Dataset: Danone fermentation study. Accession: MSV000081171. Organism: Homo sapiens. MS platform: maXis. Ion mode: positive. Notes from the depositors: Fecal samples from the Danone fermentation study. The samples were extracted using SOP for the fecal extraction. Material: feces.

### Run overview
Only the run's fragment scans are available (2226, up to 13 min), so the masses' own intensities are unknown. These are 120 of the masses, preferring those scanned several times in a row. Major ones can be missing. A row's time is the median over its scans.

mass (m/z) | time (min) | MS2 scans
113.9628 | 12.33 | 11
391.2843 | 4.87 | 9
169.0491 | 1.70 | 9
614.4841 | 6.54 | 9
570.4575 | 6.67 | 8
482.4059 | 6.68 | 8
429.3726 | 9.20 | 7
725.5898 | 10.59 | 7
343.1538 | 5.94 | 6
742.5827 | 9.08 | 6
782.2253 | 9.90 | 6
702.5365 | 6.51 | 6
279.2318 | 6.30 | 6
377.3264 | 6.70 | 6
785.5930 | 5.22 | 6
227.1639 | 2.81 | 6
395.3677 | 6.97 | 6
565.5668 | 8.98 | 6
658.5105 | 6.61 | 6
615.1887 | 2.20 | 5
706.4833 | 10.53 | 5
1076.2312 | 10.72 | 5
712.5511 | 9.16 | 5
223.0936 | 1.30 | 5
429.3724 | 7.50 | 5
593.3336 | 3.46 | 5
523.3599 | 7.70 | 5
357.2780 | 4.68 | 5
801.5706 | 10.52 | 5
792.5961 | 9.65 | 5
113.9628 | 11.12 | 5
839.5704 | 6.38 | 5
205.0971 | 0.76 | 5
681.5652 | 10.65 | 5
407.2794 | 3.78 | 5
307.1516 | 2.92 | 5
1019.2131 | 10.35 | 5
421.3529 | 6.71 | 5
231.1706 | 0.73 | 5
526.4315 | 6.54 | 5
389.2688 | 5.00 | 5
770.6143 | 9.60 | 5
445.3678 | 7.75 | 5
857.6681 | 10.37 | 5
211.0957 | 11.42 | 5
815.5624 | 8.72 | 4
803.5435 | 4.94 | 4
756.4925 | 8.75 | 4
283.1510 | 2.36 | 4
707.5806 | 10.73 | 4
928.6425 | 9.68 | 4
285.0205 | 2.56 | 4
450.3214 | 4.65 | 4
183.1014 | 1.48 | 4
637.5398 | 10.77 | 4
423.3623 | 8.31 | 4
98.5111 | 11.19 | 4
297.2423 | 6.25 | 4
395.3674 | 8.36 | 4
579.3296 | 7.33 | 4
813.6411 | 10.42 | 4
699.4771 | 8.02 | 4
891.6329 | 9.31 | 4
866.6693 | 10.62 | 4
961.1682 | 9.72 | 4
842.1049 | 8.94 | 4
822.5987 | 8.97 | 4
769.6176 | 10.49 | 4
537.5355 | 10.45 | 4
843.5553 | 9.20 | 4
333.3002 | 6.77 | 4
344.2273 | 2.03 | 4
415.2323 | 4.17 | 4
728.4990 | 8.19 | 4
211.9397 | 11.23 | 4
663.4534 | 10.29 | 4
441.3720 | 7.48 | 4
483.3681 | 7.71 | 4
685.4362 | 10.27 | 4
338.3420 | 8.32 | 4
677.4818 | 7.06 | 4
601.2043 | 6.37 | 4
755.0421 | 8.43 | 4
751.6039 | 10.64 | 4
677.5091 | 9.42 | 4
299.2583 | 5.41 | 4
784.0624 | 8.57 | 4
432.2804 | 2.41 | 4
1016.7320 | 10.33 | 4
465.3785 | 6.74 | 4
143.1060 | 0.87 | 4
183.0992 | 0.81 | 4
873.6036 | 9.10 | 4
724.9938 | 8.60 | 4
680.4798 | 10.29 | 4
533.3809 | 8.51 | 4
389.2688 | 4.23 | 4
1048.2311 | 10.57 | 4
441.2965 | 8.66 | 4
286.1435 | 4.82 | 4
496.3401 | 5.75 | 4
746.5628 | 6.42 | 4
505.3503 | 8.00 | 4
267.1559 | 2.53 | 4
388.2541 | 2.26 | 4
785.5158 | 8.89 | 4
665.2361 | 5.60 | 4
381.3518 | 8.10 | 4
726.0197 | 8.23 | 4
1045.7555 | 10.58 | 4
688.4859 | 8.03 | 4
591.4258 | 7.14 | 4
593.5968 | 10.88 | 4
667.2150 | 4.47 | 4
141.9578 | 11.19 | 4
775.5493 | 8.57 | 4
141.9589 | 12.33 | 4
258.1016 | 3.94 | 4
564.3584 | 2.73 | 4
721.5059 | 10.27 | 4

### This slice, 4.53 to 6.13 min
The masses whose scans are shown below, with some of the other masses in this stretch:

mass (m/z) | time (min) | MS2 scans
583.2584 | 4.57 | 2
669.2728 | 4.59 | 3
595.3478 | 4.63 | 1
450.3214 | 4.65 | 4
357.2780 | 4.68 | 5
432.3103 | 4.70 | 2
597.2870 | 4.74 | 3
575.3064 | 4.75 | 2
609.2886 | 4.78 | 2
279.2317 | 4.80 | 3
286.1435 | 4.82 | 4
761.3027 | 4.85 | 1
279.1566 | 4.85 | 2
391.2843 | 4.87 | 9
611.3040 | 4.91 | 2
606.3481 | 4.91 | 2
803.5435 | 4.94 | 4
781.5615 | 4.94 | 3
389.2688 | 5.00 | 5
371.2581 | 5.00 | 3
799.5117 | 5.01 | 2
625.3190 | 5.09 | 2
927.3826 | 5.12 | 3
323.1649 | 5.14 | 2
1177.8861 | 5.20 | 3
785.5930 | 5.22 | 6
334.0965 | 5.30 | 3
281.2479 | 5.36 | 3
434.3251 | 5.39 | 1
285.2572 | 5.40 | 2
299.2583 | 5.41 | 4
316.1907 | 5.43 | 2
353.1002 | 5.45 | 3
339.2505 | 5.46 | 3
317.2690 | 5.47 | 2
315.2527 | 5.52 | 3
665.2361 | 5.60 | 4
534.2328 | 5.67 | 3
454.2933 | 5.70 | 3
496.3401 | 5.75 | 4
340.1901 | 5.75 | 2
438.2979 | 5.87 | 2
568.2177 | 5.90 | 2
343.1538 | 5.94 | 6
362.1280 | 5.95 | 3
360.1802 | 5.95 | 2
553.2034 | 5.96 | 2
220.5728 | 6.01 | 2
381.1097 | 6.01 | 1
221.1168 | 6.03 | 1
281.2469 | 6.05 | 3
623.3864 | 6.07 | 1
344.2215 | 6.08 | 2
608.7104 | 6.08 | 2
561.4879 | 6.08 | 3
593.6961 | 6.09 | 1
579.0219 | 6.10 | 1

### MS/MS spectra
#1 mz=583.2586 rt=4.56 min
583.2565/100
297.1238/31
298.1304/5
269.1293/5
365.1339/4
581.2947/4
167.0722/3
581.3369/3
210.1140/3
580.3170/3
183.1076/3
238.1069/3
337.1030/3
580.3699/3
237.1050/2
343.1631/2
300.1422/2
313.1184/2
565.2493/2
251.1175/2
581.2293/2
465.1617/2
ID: Best formula C28H32F2N8O4 as [M+H]+; not identified further.
Peak assignments: 183.1076 C4H15N4O4+; 210.1140 C9H13FN5+; 583.2565 precursor

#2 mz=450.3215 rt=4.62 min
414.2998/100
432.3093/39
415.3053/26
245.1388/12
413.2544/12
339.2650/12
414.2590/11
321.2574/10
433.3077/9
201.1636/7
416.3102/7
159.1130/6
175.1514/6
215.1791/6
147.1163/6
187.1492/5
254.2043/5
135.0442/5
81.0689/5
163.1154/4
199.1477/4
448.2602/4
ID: Glycoursodeoxycholic acid, CC(CCC(=O)NCC(=O)O)C1CCC2C3C(O)CC4CC(O)CCC4(C)C3CCC12C or a close isomer (C26H43NO5, [M+H]+). Likely class: Steroids and steroid derivatives.
Peak assignments: 81.0689 C6H9+; 135.0442 C8H7O2+; 147.1163 C11H15+; 199.1477 C15H19+; 201.1636 C15H21+; 215.1791 C16H23+; 321.2574 C24H33+; 414.2998 C26H40NO3+ loss of 2 H2O; 432.3093 C26H42NO4+ loss of H2O

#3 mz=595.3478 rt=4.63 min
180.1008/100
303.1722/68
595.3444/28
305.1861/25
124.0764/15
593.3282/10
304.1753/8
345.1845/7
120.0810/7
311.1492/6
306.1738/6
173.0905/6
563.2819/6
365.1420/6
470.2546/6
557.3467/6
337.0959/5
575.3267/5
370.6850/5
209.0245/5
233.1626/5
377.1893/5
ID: Best ion formula, uncertain: C33H47N4O6+. Likely class: Tetrapyrroles and derivatives.
Peak assignments: 120.0810 C8H10N+; 173.0905 C7H13N2O3+; 180.1008 C10H14NO2+; 303.1722 C22H23O+; 311.1492 C17H19N4O2+; 345.1845 C24H25O2+; 595.3444 precursor

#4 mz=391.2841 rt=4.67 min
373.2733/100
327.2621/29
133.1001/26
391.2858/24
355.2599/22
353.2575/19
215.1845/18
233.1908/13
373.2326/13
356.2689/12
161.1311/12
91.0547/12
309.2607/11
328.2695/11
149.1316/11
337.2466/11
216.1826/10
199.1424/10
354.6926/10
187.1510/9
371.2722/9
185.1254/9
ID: Composition C24H39O4+; not identified further. Likely class: Steroids and steroid derivatives.
Peak assignments: 91.0547 C7H7+; 133.1001 C10H13+; 149.1316 C11H17+; 161.1311 C12H17+; 356.2689 C24H36O2+•; 373.2733 C24H37O3+ loss of H2O; 391.2858 precursor

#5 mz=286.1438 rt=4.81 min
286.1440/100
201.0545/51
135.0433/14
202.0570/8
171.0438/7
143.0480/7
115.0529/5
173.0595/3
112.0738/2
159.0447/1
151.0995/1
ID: Putatively Piperine (C17H19NO3, [M+H]+): C1Oc2ccc(C=CC=CC(=O)N3CCCCC3)cc2O1. Compound class: Alkaloids and derivatives.
Peak assignments: 115.0529 C9H7+ loss of C8H13NO3; 135.0433 C8H7O2+ loss of C9H13NO; 143.0480 C10H7O+ loss of C7H13NO2; 171.0438 C11H7O2+ loss of C6H13NO; 173.0595 C11H9O2+ loss of C6H11NO; 201.0545 C12H9O3+ loss of C5H11N; 286.1440 precursor

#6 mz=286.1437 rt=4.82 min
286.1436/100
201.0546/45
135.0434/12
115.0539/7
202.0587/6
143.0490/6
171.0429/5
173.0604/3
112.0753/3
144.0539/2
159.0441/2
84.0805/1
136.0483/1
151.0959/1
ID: [M+H]+, C17H19NO3, O=C(C=CC=Cc1ccc2c(c1)OCO2)N1CCCCC1, Piperine [level 2] No standard was run, so an isomer is possible. Belongs to Alkaloids and derivatives.
Peak assignments: 84.0805 C5H10N+ tetrahydropyridinium (piperidine type); 112.0753 C6H10NO+ loss of C11H10O2; 115.0539 C9H7+ loss of C8H13NO3; 135.0434 C8H7O2+ loss of C9H13NO; 143.0490 C10H7O+ loss of C7H13NO2; 159.0441 C10H7O2+ loss of C7H13NO; 171.0429 C11H7O2+ loss of C6H13NO; 201.0546 C12H9O3+ loss of C5H11N; 286.1436 precursor

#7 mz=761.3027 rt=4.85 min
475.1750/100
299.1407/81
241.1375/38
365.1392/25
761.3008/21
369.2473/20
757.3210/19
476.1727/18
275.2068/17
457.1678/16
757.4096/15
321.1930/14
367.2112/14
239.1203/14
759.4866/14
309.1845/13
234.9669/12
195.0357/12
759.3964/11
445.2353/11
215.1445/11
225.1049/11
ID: Ion C39H45N4O12+, likely [M+H]+ of C39H44N4O12; structure open. Likely class: Tetrapyrroles and derivatives.
Peak assignments: 241.1375 C8H21N2O6+; 275.2068 C12H27N4O3+; 309.1845 C21H25O2+; 321.1930 C18H27NO4+•; 457.1678 C21H29O11+; 475.1750 C29H23N4O3+; 761.3008 precursor
Possible structures for C39H44N4O12 [M+H]+ (probability): Bilirubin glucuronide, C=CC1=C(C)C(=Cc2[nH]c(Cc3[nH]c(C=C4NC(=O)C(C)=C4C=C)c(C)c3CCC(=O)O)c(CCC(=O)OC3OC(C(=O)O)C(O)C(O)C3O)c2C)NC1=O 0.22; mono(glucosyluronic acid)bilirubin, C=CC1=C(C)C(=Cc2[nH]c(Cc3[nH]c(C=C4NC(=O)C(C)=C4C=C)c(C)c3CCC(=O)OC3OC(C(=O)O)C(O)C(O)C3O)c(CCC(=O)O)c2C)NC1=O 0.08; C=CC1=C(C)C(=CC2=NC(Cc3[nH]c(C=C4NC(=O)C(C)=C4C=C)c(C)c3CCC(=O)OC3OC(C(=O)O)C(O)C(O)C3O)C(CCC(=O)O)=C2C)NC1=O 0.07; C=CC1=C(C)C(=Cc2[nH]c(Cc3[nH]c(C=C4NC(=O)C(C)=C4C=C)c(C)c3CCC(=O)O)c(CCC(=O)OC3C(O)OC(C(=O)O)C(O)C3O)c2C)NC1=O 0.07; something else 0.56

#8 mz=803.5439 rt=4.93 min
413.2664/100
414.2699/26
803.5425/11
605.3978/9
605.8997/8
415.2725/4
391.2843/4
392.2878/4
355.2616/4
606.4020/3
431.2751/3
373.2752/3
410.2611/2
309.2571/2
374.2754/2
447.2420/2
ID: Composition C48H76NaO8+; not identified further. Likely class: Steroids and steroid derivatives.
Peak assignments: 413.2664 C26H37O4+; 605.3978 C33H58NaO8+ loss of C15H18; 803.5425 precursor

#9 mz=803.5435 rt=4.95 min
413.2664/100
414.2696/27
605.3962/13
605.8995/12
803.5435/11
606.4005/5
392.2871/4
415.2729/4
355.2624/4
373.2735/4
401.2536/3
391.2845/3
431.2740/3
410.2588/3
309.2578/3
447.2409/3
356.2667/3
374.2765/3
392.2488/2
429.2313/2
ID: Composition C48H76NaO8+; not identified further. Likely class: Steroids and steroid derivatives.
Peak assignments: 413.2664 C26H37O4+; 803.5435 precursor

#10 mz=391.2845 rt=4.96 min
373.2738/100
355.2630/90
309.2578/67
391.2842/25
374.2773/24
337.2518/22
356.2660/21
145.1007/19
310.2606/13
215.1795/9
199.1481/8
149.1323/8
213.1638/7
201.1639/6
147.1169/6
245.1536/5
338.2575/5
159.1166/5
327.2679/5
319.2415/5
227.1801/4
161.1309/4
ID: [M+H]+ of 12-Ketolithocholic acid (C24H38O4); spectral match. C(CC(=O)O)C(C)C1CCC2C3CCC4CC(O)CCC4(C)C3CC(=O)C12C Isomers are not excluded. Compound class: Lipids and lipid-like molecules / Steroids and steroid derivatives.
Peak assignments: 145.1007 C11H13+; 149.1323 C11H17+; 161.1309 C12H17+; 199.1481 C15H19+ loss of C9H20O4; 201.1639 C15H21+ loss of C9H18O4; 213.1638 C16H21+ loss of C8H18O4; 215.1795 C16H23+ loss of C8H16O4; 319.2415 C24H31+; 327.2679 C23H35O+ loss of CH2O2 + H2O; 337.2518 C24H33O+ loss of 3 H2O; 355.2630 C24H35O2+ loss of 2 H2O; 391.2842 precursor

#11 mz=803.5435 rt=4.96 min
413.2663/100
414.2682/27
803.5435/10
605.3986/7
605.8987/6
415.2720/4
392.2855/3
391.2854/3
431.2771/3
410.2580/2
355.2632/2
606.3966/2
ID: Appears at about the same time as scan 10, and the two masses fit one molecule, C24H38O4, as [M+H]+ there and [2M+Na]+ here. So this ion is probably C48H76NaO8+.
Peak assignments: 413.2663 C26H37O4+; 605.3986 C33H58NaO8+ loss of C15H18; 803.5435 precursor

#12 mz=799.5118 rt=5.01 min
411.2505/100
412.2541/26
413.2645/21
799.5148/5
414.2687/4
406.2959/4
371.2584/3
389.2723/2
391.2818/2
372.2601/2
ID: Composition C48H72NaO8+; not identified further. Likely class: Steroids and steroid derivatives.
Peak assignments: 411.2505 C26H35O4+; 413.2645 C24H38NaO4+; 799.5148 precursor

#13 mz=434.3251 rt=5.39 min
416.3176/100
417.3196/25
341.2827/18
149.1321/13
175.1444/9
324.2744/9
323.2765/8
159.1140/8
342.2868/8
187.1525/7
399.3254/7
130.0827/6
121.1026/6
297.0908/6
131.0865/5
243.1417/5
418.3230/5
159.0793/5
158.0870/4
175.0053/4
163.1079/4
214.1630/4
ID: Best ion formula, uncertain: C26H44NO4+.

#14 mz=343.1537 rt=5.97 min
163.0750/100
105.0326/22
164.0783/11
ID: [M+H]+ of C20H22O5; probably Di(propylene glycol) dibenzoate, CC(COCC(C)OC(=O)c1ccccc1)OC(=O)c1ccccc1 or a near isomer. Likely class: Benzene and substituted derivatives.
Peak assignments: 105.0326 C7H5O+; 163.0750 C10H11O2+ loss of C10H12O3
Possible structures for C20H22O5 [M+H]+ (probability): Di(propylene glycol) dibenzoate, CC(COCC(C)OC(=O)c1ccccc1)OC(=O)c1ccccc1 0.34; 2-(2-benzoyloxypropoxy)propyl benzoate, CC(COC(=O)c1ccccc1)OCC(C)OC(=O)c1ccccc1 0.11; 3-(3-benzoyloxypropoxy)propyl benzoate, O=C(OCCCOCCCOC(=O)c1ccccc1)c1ccccc1 0.10; 2-(1-benzoyloxypropan-2-yloxy)propyl benzoate, CC(COC(=O)c1ccccc1)OC(C)COC(=O)c1ccccc1 0.09; something else 0.36

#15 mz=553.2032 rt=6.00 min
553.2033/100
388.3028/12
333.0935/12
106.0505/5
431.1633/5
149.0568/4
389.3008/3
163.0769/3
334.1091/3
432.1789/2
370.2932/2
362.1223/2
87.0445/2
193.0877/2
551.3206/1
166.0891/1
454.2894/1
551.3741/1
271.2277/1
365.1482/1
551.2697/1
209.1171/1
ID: Best ion formula, uncertain: C28H34NaO10+. A better scan would help confirm this.

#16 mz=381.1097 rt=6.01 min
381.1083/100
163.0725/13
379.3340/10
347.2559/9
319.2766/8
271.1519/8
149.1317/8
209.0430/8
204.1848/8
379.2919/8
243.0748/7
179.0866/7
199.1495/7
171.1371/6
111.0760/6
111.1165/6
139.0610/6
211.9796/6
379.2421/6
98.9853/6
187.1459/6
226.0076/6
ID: Appears at about the same time as scan 14, and the two masses fit one molecule, C20H22O5, as [M+H]+ there and [M+K]+ here. That would make the ion C20H22KO5+.

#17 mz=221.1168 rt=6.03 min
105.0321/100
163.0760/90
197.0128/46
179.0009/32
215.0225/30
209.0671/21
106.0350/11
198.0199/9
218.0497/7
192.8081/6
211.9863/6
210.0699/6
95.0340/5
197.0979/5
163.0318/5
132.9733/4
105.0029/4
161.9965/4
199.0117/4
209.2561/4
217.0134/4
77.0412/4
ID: Best ion formula, uncertain: C13H17O3+. A better scan would help confirm this.

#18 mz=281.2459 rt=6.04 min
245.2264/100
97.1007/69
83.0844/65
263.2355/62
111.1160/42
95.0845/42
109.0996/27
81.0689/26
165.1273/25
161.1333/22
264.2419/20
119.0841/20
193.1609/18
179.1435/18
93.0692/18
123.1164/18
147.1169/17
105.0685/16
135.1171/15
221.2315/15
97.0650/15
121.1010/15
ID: Ion C18H33O2+, likely [M+H]+ of C18H32O2; structure open. Likely class: Fatty Acyls.
Peak assignments: 81.0689 C6H9+; 83.0844 C6H11+ loss of C12H22O2; 93.0692 C7H9+ loss of C11H24O2; 95.0845 C7H11+ loss of C11H22O2; 97.0650 C6H9O+ loss of C12H24O; 97.1007 C7H13+ loss of C11H20O2; 105.0685 C8H9+; 111.1160 C8H15+ loss of C10H18O2; 119.0841 C9H11+; 121.1010 C9H13+ loss of C9H20O2; 123.1164 C9H15+ loss of C9H18O2; 135.1171 C10H15+ loss of C8H18O2; 147.1169 C11H15+; 165.1273 C11H17O+ loss of C7H16O; 263.2355 C18H31O+ loss of H2O

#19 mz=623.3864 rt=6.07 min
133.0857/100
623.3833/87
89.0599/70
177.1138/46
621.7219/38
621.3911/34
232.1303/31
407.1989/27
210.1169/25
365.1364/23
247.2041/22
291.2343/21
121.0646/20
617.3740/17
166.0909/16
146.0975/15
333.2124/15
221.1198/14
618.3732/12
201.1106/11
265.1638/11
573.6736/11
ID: Small ions: 133.0857 C6H13O3+, 121.0646 C8H9O+, 89.0599 C4H9O2+. Possible markers: 133.0857 (polyethylene glycol unit), 89.0599 (polyethylene glycol unit).

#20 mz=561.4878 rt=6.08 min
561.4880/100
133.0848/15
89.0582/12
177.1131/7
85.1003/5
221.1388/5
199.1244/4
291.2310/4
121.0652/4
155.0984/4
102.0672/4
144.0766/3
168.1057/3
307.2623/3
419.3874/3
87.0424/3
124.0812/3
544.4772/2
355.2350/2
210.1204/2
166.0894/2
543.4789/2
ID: Composition C36H65O4+; not identified further. A better scan would help confirm this.

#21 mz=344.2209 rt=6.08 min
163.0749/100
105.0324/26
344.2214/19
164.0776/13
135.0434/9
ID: Best ion formula, uncertain: C21H30NO3+. A better scan would help confirm this.
Peak assignments: 105.0324 C7H5O+; 135.0434 C8H7O2+; 163.0749 C10H11O2+ loss of C11H19NO; 344.2214 precursor

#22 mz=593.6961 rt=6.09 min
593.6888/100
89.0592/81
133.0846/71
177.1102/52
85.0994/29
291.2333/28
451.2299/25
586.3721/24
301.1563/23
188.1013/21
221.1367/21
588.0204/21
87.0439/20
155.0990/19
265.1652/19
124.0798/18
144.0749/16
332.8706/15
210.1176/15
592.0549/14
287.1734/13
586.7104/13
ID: Small ions: 89.0592 C4H9O2+, 87.0439 C4H7O2+. Possible markers: 89.0592 (polyethylene glycol unit).

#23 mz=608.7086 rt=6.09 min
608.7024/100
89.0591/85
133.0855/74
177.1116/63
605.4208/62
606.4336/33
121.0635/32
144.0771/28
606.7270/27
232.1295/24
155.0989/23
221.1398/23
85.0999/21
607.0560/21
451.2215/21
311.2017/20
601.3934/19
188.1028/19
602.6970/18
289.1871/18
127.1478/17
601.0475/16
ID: Small ions: 133.0855 C6H13O3+, 127.1478 C9H19+, 89.0591 C4H9O2+. Possible markers: 133.0855 (polyethylene glycol unit), 89.0591 (polyethylene glycol unit).

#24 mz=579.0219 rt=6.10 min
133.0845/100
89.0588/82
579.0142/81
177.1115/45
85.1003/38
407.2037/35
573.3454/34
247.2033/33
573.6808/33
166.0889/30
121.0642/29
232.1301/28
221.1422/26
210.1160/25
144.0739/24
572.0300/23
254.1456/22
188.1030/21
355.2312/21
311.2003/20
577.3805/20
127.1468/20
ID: Small ions: 121.0642 C8H9O+, 89.0588 C4H9O2+, 85.1003 C6H13+. Possible markers: 89.0588 (polyethylene glycol unit).

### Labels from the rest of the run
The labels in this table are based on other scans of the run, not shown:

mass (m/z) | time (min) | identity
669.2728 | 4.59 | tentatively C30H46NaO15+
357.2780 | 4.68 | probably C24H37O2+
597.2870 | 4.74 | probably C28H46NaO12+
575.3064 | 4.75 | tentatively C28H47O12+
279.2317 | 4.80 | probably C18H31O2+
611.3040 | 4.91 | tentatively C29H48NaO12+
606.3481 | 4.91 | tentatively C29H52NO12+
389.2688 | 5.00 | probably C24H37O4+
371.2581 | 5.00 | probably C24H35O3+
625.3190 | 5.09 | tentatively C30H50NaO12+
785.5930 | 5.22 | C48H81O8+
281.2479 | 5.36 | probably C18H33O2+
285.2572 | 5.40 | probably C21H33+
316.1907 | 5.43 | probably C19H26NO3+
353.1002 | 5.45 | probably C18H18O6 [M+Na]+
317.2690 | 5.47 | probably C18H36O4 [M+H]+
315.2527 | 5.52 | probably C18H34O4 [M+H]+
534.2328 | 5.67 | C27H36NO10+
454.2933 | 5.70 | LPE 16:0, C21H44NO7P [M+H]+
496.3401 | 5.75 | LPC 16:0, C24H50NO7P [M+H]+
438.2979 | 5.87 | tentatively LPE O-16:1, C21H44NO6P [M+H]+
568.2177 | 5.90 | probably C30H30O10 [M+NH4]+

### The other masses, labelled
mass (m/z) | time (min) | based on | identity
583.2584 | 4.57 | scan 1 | probably C28H32F2N8O4 [M+H]+
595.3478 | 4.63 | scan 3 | tentatively C33H47N4O6+
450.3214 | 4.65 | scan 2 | Glycoursodeoxycholic acid or an isomer, C26H43NO5 [M+H]+
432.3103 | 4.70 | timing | probably [M+H-H2O]+ of the molecule that gives 450.3214 (Glycoursodeoxycholic acid or an isomer)
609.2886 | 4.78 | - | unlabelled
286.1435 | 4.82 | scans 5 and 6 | putatively Piperine, C17H19NO3 [M+H]+
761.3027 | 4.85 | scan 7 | probably C39H44N4O12 [M+H]+
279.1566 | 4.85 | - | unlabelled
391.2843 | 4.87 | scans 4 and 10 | putatively 12-Ketolithocholic acid, C24H38O4 [M+H]+
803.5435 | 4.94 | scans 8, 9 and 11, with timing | probably [2M+Na]+ of the molecule that gives 391.2843 (putatively 12-Ketolithocholic acid)
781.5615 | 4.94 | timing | probably [2M+H]+ of the molecule that gives 391.2843 (putatively 12-Ketolithocholic acid)
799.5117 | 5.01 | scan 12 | C48H72NaO8+
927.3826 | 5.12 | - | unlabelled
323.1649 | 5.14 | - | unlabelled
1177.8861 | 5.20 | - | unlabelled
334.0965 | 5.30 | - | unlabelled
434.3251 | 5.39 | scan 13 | tentatively C26H44NO4+
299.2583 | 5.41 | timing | probably [M+H-H2O]+ of the molecule that gives 317.2690 (C18H36O4)
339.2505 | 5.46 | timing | probably [M+Na]+ of the molecule that gives 317.2690 (C18H36O4)
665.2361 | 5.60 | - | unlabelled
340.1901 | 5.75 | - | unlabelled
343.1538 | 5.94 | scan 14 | likely Di(propylene glycol) dibenzoate or an isomer, C20H22O5 [M+H]+, usually a lab contaminant
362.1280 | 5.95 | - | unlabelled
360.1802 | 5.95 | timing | probably [M+NH4]+ of the molecule that gives 343.1538 (likely Di(propylene glycol) dibenzoate or an isomer), usually a lab contaminant
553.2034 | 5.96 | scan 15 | tentatively C28H34NaO10+
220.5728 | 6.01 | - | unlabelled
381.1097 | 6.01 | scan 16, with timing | probably [M+K]+ of the molecule that gives 343.1538 (likely Di(propylene glycol) dibenzoate or an isomer), usually a lab contaminant
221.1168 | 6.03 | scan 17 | tentatively C13H17O3+
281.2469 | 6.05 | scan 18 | probably C18H32O2 [M+H]+
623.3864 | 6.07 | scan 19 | unlabelled
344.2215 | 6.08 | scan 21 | tentatively C21H30NO3+
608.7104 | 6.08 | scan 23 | unlabelled
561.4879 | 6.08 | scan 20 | probably C36H65O4+
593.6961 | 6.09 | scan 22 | unlabelled
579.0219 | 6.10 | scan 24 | unlabelled

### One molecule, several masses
- At 4.65 min, 2 masses probably come from one molecule, Glycoursodeoxycholic acid or an isomer (C26H43NO5): 450.3214 [M+H]+ and 432.3103 [M+H-H2O]+.
- At 4.87 min, 3 masses probably come from one molecule, putatively 12-Ketolithocholic acid (C24H38O4): 391.2843 [M+H]+, 781.5615 [2M+H]+ and 803.5435 [2M+Na]+.
- At 5.47 min, 3 masses probably come from one molecule, C18H36O4: 317.2690 [M+H]+, 339.2505 [M+Na]+ and 299.2583 [M+H-H2O]+.
- At 5.94 min, 3 masses probably come from one molecule, likely Di(propylene glycol) dibenzoate or an isomer (C20H22O5), usually a lab contaminant: 343.1538 [M+H]+, 360.1802 [M+NH4]+ and 381.1097 [M+K]+.